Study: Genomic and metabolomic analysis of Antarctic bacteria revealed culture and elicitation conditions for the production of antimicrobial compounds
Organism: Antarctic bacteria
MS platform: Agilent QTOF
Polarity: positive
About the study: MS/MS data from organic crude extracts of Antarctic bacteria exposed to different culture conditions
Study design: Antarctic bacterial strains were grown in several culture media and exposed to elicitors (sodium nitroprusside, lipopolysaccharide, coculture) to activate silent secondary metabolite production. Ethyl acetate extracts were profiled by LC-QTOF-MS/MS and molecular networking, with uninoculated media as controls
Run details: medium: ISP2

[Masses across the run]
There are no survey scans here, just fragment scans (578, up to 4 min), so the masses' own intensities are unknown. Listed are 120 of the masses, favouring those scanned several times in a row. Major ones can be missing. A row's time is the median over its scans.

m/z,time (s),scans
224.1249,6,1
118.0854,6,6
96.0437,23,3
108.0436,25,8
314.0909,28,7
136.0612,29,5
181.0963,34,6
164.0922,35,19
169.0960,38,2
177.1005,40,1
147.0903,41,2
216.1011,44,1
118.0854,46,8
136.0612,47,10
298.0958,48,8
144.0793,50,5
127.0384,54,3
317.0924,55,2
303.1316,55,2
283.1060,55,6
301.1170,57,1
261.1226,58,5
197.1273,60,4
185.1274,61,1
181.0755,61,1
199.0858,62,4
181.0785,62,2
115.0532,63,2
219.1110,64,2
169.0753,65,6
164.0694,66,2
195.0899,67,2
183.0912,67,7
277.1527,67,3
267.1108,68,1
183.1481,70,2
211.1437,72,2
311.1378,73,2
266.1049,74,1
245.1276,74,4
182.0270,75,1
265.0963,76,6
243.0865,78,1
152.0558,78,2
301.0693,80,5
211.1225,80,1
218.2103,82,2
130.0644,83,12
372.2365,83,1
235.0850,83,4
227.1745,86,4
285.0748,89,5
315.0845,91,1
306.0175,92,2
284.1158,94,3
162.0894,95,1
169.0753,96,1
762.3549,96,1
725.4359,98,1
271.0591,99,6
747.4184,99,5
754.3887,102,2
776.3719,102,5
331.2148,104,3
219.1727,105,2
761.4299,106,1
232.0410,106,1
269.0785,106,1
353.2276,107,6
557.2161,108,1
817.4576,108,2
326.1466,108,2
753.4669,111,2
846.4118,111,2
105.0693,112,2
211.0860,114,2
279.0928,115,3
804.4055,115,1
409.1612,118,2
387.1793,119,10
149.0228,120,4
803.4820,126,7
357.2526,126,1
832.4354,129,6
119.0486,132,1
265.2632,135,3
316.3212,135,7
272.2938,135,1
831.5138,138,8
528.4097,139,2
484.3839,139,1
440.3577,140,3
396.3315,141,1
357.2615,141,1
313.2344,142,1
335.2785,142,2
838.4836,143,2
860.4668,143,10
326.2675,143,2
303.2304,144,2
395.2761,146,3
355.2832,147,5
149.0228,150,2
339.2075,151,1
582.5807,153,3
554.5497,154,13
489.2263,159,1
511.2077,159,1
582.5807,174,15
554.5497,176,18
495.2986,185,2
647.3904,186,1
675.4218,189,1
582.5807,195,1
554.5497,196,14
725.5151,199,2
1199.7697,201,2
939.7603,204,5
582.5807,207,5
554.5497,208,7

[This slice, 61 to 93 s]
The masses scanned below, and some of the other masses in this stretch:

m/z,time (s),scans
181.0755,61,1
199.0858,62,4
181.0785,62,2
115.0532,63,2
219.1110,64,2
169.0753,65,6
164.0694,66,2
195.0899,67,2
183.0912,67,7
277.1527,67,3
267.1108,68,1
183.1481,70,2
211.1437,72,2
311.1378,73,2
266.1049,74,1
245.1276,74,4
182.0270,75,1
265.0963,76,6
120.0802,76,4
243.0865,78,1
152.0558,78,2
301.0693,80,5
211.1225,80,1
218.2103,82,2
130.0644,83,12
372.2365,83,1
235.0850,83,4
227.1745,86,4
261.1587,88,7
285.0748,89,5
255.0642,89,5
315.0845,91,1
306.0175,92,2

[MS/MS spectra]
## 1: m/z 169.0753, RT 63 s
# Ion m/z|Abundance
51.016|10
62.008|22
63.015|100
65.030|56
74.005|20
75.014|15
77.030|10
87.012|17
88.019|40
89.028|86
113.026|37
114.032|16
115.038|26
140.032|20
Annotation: Ion formula C11H9N2+; adduct and structure open. A better scan would help confirm this. Some main peaks are unassigned, so the spectrum may be mixed.

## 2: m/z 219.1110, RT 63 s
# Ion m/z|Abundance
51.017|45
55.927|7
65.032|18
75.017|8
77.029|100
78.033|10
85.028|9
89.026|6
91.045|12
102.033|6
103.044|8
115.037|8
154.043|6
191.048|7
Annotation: Tentative composition C10H16N2NaO2+. Another ion of the same compound would help confirm this. Some main peaks are unassigned, so the spectrum may be mixed.

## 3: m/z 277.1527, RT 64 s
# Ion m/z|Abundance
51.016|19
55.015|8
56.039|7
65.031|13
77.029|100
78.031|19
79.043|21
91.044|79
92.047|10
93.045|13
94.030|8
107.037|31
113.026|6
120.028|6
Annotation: Ion formula C15H21N2O3+; adduct and structure open. A better scan would help confirm this. Some main peaks are unassigned, so the spectrum may be mixed.

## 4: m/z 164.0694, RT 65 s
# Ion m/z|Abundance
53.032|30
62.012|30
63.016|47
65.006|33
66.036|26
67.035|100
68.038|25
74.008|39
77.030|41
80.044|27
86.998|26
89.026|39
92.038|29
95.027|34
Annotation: Tentative composition C9H10NO2+. A better scan would help confirm this. Some main peaks are unassigned, so the spectrum may be mixed.

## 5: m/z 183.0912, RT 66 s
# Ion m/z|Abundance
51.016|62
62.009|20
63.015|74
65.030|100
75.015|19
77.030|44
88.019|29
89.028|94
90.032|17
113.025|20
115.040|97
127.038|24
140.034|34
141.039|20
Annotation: Tentative composition C12H11N2+. A better scan would help confirm this. Some main peaks are unassigned, so the spectrum may be mixed.

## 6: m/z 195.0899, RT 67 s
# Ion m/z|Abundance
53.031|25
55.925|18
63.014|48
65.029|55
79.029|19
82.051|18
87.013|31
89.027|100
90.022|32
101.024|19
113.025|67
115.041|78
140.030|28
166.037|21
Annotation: Ion formula C13H11N2+; adduct and structure open. A better scan would help confirm this. Some main peaks are unassigned, so the spectrum may be mixed.

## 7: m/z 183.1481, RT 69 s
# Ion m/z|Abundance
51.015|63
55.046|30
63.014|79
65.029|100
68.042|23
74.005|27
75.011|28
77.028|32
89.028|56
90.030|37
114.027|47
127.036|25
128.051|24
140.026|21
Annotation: Tentative composition C10H19N2O+. A better scan would help confirm this. Some main peaks are unassigned, so the spectrum may be mixed.

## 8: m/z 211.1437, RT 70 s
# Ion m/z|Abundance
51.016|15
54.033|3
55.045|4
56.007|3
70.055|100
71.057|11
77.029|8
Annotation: Tentative composition C11H19N2O2+. A better scan would help confirm this. Some main peaks are unassigned, so the spectrum may be mixed.

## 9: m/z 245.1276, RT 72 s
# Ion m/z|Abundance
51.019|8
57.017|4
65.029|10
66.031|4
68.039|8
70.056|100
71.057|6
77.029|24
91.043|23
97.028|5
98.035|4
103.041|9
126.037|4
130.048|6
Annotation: Tentative composition C14H17N2O2+. A better scan would help confirm this. Some main peaks are unassigned, so the spectrum may be mixed.

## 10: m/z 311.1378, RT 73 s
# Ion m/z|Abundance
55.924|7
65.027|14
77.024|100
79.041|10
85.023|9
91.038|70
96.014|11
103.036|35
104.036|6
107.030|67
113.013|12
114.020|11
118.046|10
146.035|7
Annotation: Likely formula C18H18N2O3 ([M+H]+, ion C18H19N2O3+). Estimated probability 0.93. Class: Carboxylic acids and derivatives. A better scan would help confirm this.
Fragment ions:
- 77.024 C2H5O3+
- 91.038 C3H7O3+
- 114.020 C4H4NO3+ loss of C14H15N
Structure candidates for C18H18N2O3 [M+H]+, most likely first:
- cyclo(L-Tyr-Phe), O=C1NC(Cc2ccc(O)cc2)C(=O)NC1Cc1ccccc1 30%
- none of these 70%

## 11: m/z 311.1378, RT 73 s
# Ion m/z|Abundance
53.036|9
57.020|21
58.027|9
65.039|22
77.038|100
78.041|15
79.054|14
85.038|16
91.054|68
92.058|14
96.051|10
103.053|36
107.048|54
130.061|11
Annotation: Tentatively cyclo(L-Tyr-Phe), O=C1NC(Cc2ccc(O)cc2)C(=O)NC1Cc1ccccc1 or a related isomer (C18H18N2O3, [M+H]+). Estimated probability 0.51. Class: Carboxylic acids and derivatives.
Fragment ions:
- 58.027 C2H4NO+
- 65.039 C5H5+
- 77.038 C6H5+
- 79.054 C6H7+
- 85.038 C3H5N2O+
- 91.054 C7H7+
- 103.053 C8H7+
- 107.048 C7H7O+
Structure candidates for C18H18N2O3 [M+H]+, most likely first:
- cyclo(L-Tyr-Phe), O=C1NC(Cc2ccc(O)cc2)C(=O)NC1Cc1ccccc1 33%
- none of these 67%

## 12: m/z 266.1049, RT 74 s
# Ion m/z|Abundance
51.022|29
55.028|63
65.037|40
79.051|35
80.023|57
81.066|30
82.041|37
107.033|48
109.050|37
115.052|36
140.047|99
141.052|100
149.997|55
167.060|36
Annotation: Small ions: 55.028 C2H3N2+. Formula: undetermined. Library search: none.

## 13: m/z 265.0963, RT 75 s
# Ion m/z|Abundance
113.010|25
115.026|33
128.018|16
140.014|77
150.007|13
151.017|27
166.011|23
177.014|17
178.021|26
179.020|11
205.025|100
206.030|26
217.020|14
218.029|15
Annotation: Ion formula C16H13N2O2+; adduct and structure open. A better scan would help confirm this. Some main peaks are unassigned, so the spectrum may be mixed.

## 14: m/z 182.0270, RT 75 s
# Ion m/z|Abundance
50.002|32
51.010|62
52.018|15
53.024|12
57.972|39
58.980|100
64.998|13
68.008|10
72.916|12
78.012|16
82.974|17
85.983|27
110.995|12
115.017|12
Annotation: Tentative composition C8H8NO2S+. A better scan would help confirm this. Some main peaks are unassigned, so the spectrum may be mixed.

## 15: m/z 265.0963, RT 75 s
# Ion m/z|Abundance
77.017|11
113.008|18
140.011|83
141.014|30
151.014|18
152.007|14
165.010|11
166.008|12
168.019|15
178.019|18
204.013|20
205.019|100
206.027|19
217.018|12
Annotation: Ion formula C16H13N2O2+; adduct and structure open. A better scan would help confirm this. Some main peaks are unassigned, so the spectrum may be mixed.

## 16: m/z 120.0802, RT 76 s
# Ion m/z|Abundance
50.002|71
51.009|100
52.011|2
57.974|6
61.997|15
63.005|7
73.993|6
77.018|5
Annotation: Ion formula C8H10N+; adduct and structure open. Some main peaks are unassigned, so the spectrum may be mixed.

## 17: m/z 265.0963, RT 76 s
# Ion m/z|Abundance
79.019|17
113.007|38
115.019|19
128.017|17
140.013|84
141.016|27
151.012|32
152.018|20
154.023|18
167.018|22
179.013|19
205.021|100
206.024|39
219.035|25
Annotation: Tentative composition C16H13N2O2+. A better scan would help confirm this. Some main peaks are unassigned, so the spectrum may be mixed.

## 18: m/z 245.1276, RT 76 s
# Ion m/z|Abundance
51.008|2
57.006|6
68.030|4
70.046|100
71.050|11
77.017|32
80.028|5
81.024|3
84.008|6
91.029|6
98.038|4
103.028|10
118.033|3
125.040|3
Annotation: Tentative composition C14H17N2O2+. A better scan would help confirm this. Some main peaks are unassigned, so the spectrum may be mixed.

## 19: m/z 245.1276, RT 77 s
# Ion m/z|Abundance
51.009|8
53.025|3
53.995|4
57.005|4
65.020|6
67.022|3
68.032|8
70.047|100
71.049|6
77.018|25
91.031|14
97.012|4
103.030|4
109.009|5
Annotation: Tentative composition C14H17N2O2+. A better scan would help confirm this. Some main peaks are unassigned, so the spectrum may be mixed.

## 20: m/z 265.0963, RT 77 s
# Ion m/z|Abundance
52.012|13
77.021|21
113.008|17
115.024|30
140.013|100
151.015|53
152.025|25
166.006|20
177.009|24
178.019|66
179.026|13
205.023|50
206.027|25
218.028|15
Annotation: Ion formula C16H13N2O2+; adduct and structure open. A better scan would help confirm this. Some main peaks are unassigned, so the spectrum may be mixed.

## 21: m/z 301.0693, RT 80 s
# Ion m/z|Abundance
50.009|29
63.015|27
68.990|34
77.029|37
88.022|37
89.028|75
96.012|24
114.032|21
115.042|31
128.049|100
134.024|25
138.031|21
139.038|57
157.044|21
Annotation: Ion formula C16H13O6+; adduct and structure open. A better scan would help confirm this. Some main peaks are unassigned, so the spectrum may be mixed.

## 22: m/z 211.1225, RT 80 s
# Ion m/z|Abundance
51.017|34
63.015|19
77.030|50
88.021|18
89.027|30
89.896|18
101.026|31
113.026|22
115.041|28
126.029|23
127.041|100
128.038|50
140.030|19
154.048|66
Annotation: Tentative composition C14H15N2+. A better scan would help confirm this. Some main peaks are unassigned, so the spectrum may be mixed.

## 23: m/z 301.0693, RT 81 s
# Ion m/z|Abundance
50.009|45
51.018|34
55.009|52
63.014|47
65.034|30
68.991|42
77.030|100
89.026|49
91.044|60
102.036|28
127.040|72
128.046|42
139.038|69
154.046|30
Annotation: Tentative composition C16H13O6+. Some main peaks are unassigned, so the spectrum may be mixed.

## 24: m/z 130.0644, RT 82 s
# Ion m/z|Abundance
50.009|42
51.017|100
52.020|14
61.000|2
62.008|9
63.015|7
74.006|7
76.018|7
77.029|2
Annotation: Tentative composition C9H8N+. Some main peaks are unassigned, so the spectrum may be mixed.

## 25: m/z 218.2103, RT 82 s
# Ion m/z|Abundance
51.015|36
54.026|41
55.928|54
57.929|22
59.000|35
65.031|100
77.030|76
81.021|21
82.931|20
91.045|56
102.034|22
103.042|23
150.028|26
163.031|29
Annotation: Tentative composition C12H28NO2+. A better scan would help confirm this. Some main peaks are unassigned, so the spectrum may be mixed.

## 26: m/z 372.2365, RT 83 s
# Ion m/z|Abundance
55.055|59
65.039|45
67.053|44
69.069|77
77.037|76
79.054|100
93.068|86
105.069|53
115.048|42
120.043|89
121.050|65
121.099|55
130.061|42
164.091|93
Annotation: Tentative composition C19H34NO6+. Estimated probability 0.51.
Fragment ions:
- 55.055 C4H7+
- 65.039 C5H5+
- 67.053 C5H7+
- 69.069 C5H9+
- 77.037 C6H5+
- 79.054 C6H7+
- 105.069 C8H9+
- 120.043 C7H6NO+
- 121.050 C4H9O4+
- 121.099 C9H13+
- 164.091 C6H14NO4+

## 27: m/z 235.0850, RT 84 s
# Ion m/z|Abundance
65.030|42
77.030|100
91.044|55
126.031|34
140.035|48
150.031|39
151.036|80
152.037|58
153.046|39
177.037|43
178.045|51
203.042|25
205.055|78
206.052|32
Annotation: Tentative composition C15H11N2O+. A better scan would help confirm this. Some main peaks are unassigned, so the spectrum may be mixed.

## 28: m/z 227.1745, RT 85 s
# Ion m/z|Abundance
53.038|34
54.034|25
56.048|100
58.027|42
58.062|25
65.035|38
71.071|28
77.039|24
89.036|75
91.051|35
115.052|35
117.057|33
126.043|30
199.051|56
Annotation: Tentative composition C12H23N2O2+. A better scan would help confirm this.

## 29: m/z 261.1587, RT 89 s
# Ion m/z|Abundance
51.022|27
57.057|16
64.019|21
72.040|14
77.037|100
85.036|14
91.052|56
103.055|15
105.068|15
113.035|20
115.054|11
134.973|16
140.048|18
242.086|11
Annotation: Tentative composition C15H21N2O2+. Estimated probability 0.68.
Fragment ions:
- 51.022 C4H3+
- 64.019 C4H2N+ loss of C11H19NO2
- 77.037 C6H5+ loss of C9H16N2O2
- 103.055 C8H7+ loss of C7H14N2O2
- 113.035 C4H5N2O2+ loss of C11H16
- 115.054 C9H7+ loss of C6H14N2O2
- 140.048 C10H6N+
Structure candidates for C15H20N2O2 [M+H]+, most likely first:
- fenspiride, OC1=NCC2(CCN(CCc3ccccc3)CC2)O1 26%
- none of these 74%

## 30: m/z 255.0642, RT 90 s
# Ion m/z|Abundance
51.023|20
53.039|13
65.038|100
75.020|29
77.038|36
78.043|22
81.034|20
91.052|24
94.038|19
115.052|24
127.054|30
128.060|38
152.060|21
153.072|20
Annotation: Tentatively Daidzein, O=c1c(-c2ccc(O)cc2)coc2cc(O)ccc12 or a related isomer (C15H10O4, [M+H]+). Estimated probability 0.56.
Fragment ions:
- 51.023 C4H3+
- 53.039 C4H5+
- 65.038 C5H5+ loss of C10H6O4
- 77.038 C6H5+ loss of C9H6O4
- 81.034 C5H5O+ loss of C10H6O3
- 91.052 C7H7+ loss of C8H4O4
- 127.054 C10H7+ loss of C5H4O4
Structure candidates for C15H10O4 [M+H]+, most likely first:
- Daidzein, O=c1c(-c2ccc(O)cc2)coc2cc(O)ccc12 26%
- none of these 74%

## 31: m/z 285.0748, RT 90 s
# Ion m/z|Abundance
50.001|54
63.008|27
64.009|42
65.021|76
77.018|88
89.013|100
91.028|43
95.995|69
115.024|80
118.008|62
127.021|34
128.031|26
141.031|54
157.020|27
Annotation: Ion formula C16H13O5+; adduct and structure open. A better scan would help confirm this. Some main peaks are unassigned, so the spectrum may be mixed.

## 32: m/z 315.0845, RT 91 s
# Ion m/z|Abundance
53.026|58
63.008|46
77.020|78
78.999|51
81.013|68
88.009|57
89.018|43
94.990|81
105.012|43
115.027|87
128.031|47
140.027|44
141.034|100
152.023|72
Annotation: Ion formula C17H15O6+; adduct and structure open. A better scan would help confirm this. Some main peaks are unassigned, so the spectrum may be mixed.

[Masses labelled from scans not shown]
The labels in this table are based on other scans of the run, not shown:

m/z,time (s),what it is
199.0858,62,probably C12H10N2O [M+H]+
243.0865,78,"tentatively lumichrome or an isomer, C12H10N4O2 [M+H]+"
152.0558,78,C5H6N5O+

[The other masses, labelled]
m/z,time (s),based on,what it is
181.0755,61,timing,probably [M+H-H2O]+ of the molecule that gives 199.0858 (C12H10N2O)
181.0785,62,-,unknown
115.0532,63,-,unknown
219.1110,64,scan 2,tentatively C10H16N2NaO2+ (the spectrum may be mixed)
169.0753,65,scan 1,probably C11H9N2+ (the spectrum may be mixed)
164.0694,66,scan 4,tentatively C9H10NO2+ (the spectrum may be mixed)
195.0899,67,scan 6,probably C13H11N2+ (the spectrum may be mixed)
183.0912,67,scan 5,tentatively C12H11N2+ (the spectrum may be mixed)
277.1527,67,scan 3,probably C15H21N2O3+ (the spectrum may be mixed)
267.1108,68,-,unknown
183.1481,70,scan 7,tentatively C10H19N2O+ (the spectrum may be mixed)
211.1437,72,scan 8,tentatively C11H19N2O2+ (the spectrum may be mixed)
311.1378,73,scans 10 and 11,"tentatively cyclo(L-Tyr-Phe) or an isomer, C18H18N2O3 [M+H]+"
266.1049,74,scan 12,unknown
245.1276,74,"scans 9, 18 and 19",tentatively C14H17N2O2+ (the spectrum may be mixed)
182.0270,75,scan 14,tentatively C8H8NO2S+ (the spectrum may be mixed)
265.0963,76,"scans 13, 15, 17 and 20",probably C16H13N2O2+ (the spectrum may be mixed)
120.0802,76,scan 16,probably C8H10N+ (the spectrum may be mixed)
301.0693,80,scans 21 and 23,probably C16H13O6+ (the spectrum may be mixed)
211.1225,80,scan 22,tentatively C14H15N2+ (the spectrum may be mixed)
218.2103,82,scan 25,tentatively C12H28NO2+ (the spectrum may be mixed)
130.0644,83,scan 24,tentatively C9H8N+ (the spectrum may be mixed)
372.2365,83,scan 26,tentatively C19H34NO6+
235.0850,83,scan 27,tentatively C15H11N2O+ (the spectrum may be mixed)
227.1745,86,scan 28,tentatively C12H23N2O2+
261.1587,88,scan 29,tentatively C15H21N2O2+
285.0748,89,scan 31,probably C16H13O5+ (the spectrum may be mixed)
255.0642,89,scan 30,"tentatively Daidzein or an isomer, C15H10O4 [M+H]+"
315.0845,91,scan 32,probably C17H15O6+ (the spectrum may be mixed)
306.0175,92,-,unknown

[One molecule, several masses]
- At 62 s, 2 masses probably come from one molecule, C12H10N2O: 199.0858 [M+H]+ and 181.0755 [M+H-H2O]+.